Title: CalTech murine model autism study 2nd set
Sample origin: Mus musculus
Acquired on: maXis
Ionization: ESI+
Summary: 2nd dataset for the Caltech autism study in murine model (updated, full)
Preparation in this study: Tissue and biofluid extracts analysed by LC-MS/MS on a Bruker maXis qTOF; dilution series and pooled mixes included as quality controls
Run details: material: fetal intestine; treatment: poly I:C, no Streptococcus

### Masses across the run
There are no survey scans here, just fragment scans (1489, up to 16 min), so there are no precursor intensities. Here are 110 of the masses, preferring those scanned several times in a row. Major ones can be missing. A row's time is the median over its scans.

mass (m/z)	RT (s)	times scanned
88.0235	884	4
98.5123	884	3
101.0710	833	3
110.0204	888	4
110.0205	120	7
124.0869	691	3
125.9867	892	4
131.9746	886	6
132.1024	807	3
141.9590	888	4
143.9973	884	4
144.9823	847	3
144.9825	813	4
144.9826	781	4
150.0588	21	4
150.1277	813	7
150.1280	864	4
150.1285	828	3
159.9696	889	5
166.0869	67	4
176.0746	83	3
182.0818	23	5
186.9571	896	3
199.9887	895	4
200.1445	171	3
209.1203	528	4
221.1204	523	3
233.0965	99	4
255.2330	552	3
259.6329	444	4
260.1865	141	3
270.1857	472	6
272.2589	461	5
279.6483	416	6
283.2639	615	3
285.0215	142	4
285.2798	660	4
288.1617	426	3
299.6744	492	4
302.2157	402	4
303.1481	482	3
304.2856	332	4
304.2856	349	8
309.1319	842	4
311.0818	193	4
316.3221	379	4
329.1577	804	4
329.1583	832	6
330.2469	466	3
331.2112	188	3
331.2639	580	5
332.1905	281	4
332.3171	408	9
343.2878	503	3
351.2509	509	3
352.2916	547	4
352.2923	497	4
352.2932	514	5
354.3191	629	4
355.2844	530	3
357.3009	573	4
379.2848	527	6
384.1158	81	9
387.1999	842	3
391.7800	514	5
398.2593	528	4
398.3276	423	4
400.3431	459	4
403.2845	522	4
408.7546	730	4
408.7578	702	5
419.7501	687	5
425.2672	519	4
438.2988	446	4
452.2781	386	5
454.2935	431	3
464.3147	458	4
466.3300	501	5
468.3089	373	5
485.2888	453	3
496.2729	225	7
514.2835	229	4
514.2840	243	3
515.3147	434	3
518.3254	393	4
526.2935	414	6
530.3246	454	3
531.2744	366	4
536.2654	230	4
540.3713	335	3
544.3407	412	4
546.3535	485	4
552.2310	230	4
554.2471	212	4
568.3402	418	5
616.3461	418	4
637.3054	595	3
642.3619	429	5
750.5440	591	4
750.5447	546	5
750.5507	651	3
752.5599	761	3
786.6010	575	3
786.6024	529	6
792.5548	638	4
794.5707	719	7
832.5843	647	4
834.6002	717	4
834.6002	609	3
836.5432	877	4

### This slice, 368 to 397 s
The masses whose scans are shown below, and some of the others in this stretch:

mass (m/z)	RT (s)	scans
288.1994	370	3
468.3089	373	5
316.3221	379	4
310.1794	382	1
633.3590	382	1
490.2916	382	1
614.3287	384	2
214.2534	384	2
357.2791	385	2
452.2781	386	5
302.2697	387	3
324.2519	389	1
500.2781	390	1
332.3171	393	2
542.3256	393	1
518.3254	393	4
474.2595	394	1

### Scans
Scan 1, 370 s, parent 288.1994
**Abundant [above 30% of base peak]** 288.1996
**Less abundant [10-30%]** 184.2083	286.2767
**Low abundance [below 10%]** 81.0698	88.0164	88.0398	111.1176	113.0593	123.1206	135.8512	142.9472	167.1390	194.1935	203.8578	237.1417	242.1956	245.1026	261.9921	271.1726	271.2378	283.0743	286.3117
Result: Best ion formula, uncertain: C15H30NO2S+. A better scan would help confirm this.

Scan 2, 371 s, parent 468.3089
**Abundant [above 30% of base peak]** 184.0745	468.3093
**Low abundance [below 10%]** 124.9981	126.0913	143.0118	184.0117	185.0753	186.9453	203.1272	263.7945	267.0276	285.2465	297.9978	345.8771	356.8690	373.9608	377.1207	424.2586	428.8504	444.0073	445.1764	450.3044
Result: Composition C22H47NO7P+; not identified further. A better scan would help confirm this. (p = 0.97).
Annotated peaks: 184.0745: C5H15NO4P+; 468.3093: precursor

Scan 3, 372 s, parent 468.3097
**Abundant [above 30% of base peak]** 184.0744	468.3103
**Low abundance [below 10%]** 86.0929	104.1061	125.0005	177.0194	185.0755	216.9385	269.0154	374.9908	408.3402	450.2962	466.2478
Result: Fragments are those of a lysophosphatidylcholine. Mass fits LPC 14:0, C22H46NO7P, as [M+H]+.
Annotated peaks: 184.0744: C5H15NO4P+; 468.3103: precursor

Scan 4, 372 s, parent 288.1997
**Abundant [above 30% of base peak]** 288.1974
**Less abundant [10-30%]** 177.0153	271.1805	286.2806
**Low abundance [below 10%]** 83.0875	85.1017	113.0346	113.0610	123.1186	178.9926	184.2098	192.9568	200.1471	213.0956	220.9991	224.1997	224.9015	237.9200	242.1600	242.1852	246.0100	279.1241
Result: Fragments with one fitting formula: 85.1017 C6H13+.

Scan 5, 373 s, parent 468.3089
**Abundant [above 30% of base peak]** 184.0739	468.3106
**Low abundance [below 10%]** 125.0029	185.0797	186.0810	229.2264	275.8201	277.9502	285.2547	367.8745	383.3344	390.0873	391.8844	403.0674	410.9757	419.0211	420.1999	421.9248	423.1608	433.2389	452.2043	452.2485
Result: Composition C22H47NO7P+; not identified further. (p = 0.98). Likely class: Glycerophospholipids. A better scan would help confirm this.
Annotated peaks: 184.0739: C5H15NO4P+; 468.3106: precursor

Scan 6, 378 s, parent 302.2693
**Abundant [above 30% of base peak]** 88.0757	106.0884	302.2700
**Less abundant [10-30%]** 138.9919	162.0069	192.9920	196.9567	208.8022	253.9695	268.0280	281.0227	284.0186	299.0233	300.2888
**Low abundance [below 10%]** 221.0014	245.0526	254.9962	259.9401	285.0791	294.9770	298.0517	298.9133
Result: Composition C17H36NO3+; not identified further. A better scan would help confirm this.

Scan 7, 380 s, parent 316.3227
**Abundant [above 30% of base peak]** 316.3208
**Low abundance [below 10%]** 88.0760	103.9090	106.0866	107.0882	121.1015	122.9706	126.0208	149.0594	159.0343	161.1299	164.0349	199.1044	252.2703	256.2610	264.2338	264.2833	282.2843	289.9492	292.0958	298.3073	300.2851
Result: Composition C19H42NO2+; not identified further. A better scan would help confirm this.

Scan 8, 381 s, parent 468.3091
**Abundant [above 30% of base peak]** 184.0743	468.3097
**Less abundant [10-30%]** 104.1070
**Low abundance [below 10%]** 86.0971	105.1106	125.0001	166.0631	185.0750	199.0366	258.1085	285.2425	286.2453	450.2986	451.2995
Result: lysophosphatidylcholine; LPC 14:0; C22H46NO7P; [M+H]+.
Annotated peaks: 86.0971: C5H12N+; 104.1070: C5H14NO+; 125.0001: C2H6O4P+; 184.0743: C5H15NO4P+; 285.2425: C17H33O3+; 450.2986: C22H45NO6P+; 468.3097: precursor

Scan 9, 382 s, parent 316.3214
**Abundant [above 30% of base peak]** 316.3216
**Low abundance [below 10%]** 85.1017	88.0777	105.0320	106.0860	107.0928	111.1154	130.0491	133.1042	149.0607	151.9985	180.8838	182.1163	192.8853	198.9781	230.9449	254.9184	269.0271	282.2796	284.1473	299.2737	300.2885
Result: Composition C19H42NO2+; not identified further.

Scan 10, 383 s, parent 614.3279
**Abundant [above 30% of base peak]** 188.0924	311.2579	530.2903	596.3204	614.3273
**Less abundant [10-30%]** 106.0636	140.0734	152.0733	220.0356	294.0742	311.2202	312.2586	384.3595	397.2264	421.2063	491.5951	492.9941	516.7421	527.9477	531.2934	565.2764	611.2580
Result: Formula candidates: C25H54NNaO12P+, score 0.65; C32H49NNaO9+, score 0.11. If right, neutral C25H54NO12P, [M+Na]+. Assuming C25H54NNaO12P+: peaks explained: 596.3204 C25H52NNaO11P+, 531.2934 C23H48O11P+, 311.2579 C19H35O3+, 311.2202 C16H32NaO4+, 220.0356 C5H12NNaO5P+, 188.0924 C8H14NO4+.

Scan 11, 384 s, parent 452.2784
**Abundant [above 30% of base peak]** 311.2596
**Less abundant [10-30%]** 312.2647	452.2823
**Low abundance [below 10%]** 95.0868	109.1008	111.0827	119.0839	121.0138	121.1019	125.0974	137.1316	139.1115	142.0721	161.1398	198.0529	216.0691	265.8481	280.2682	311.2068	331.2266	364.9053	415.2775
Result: [M+H]+ of LPE 16:1, C21H42NO7P (rule-based lipid annotation).
Annotated peaks: 311.2596: C19H35O3+; 452.2823: precursor

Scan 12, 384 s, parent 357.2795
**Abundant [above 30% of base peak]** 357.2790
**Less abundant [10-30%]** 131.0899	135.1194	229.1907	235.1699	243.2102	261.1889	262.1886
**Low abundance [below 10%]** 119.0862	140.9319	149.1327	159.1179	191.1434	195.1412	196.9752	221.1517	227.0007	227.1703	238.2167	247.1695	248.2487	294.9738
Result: Best ion formula, uncertain: C24H37O2+.

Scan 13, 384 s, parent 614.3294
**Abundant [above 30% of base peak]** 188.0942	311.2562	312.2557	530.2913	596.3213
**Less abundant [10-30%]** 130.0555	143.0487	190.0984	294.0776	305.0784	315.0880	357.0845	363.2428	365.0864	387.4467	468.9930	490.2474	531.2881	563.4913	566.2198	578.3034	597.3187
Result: Formula only (level 4): C36H41F2N5O2, [M+H]+.
Annotated peaks: 143.0487: C10H7O+; 305.0784: C20H11F2O+; 311.2562: C20H33F2+; 312.2557: C16H31FN5+; 315.0880: C18H11N4O2+; 357.0845: C22H11F2N2O+; 363.2428: C24H31N2O+; 365.0864: C19H11F2N4O2+; 530.2913: C34H36N5O+; 531.2881: C35H37N3O2+•; 596.3213: C36H40F2N5O+

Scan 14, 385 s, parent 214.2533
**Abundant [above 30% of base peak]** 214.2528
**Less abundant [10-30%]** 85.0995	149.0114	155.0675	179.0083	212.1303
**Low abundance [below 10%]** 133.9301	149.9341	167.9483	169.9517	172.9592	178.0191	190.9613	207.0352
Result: Best ion formula, uncertain: C14H32N+.

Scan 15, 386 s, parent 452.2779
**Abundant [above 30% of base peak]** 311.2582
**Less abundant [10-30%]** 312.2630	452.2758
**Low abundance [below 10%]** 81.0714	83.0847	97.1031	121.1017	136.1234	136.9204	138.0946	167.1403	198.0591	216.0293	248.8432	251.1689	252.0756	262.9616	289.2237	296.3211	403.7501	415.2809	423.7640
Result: [M+H]+ of LPE 16:1, C21H42NO7P (rule-based lipid annotation).
Annotated peaks: 83.0847: C6H11+; 121.1017: C9H13+; 311.2582: C19H35O3+; 452.2758: precursor

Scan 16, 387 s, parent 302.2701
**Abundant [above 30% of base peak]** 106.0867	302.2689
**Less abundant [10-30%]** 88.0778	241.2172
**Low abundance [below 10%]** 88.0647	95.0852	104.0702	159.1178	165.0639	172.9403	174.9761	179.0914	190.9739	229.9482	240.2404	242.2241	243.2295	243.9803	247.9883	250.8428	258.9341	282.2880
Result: Best ion formula, uncertain: C17H36NO3+. (p = 0.67).
Annotated peaks: 95.0852: C7H11+; 104.0702: C4H10NO2+; 106.0867: C4H12NO2+; 159.1178: C12H15+; 241.2172: C15H29O2+; 302.2689: precursor
Structure candidates for C17H35NO3 [M+H]+, most likely first: N,N-bis(2-hydroxyethyl)tridecanamide, CCCCCCCCCCCCC(=O)N(CCO)CCO (29%); none of these (71%)

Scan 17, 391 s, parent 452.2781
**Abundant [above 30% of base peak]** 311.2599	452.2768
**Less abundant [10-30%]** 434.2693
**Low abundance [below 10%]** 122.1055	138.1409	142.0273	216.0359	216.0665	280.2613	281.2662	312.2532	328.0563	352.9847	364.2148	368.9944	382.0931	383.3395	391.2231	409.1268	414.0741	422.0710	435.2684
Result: Lipid: LPE 16:1 (C21H42NO7P, [M+H]+).
Annotated peaks: 142.0273: C2H9NO4P+; 311.2599: C19H35O3+; 312.2532: C18H34NO3+; 434.2693: C21H41NO6P+; 452.2768: precursor

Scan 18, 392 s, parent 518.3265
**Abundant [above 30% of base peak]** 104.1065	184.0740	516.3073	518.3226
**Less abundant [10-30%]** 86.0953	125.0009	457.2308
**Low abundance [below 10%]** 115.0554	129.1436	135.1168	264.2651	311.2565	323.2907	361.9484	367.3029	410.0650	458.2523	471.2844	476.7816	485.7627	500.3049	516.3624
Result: Composition C26H49NO7P+; not identified further. A better scan would help confirm this.

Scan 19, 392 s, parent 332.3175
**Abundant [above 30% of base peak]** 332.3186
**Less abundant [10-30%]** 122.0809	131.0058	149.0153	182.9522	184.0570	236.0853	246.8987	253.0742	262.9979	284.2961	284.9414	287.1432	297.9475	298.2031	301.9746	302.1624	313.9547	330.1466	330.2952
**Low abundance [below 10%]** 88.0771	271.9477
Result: Best ion formula, uncertain: C19H42NO3+. A better scan would help confirm this. Some main peaks are unassigned, so the spectrum may be mixed.

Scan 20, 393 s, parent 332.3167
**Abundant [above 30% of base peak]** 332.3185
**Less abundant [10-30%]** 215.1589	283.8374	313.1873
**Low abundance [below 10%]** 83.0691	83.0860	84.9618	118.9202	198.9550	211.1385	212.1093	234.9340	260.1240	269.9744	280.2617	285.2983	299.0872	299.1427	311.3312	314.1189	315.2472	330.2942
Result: Best ion formula, uncertain: C19H42NO3+. A better scan would help confirm this.

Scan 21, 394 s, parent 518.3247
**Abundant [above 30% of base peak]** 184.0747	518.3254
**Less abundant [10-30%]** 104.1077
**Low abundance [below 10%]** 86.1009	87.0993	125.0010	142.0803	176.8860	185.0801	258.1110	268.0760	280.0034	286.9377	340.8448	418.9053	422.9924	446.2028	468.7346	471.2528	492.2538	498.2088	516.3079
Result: LPC 18:3, C26H48NO7P, [M+H]+; lysophosphatidylcholine by its class-specific fragments. The chain is known only by its carbons and double bonds.
Annotated peaks: 104.1077: C5H14NO+; 125.0010: C2H6O4P+; 184.0747: C5H15NO4P+; 518.3254: precursor

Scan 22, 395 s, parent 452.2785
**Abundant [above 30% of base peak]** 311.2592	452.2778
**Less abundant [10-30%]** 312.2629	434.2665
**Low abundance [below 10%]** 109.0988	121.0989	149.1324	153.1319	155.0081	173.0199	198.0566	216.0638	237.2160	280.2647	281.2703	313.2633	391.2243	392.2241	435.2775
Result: Level 3: LPE 16:1 | C21H42NO7P | [M+H]+.
Annotated peaks: 216.0638: C5H15NO6P+; 280.2647: C18H34NO+; 311.2592: C19H35O3+; 391.2243: C19H36O6P+; 434.2665: C21H41NO6P+; 452.2778: precursor

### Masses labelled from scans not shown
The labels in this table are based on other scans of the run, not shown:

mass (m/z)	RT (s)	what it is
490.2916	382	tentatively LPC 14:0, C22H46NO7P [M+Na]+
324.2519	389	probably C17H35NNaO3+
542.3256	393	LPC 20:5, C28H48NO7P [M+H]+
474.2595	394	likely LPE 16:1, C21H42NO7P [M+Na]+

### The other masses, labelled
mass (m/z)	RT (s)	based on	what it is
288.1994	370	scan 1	tentatively C15H30NO2S+
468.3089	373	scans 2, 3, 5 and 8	LPC 14:0, C22H46NO7P [M+H]+
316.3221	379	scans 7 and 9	probably C19H42NO2+
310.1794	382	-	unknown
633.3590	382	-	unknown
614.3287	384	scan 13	probably C36H41F2N5O2 [M+H]+
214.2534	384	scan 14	tentatively C14H32N+
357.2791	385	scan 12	tentatively C24H37O2+
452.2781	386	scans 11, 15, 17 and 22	LPE 16:1, C21H42NO7P [M+H]+
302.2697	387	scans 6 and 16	probably C17H36NO3+
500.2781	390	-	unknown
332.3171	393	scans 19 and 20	tentatively C19H42NO3+ (the spectrum may be mixed)
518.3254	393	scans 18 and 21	LPC 18:3, C26H48NO7P [M+H]+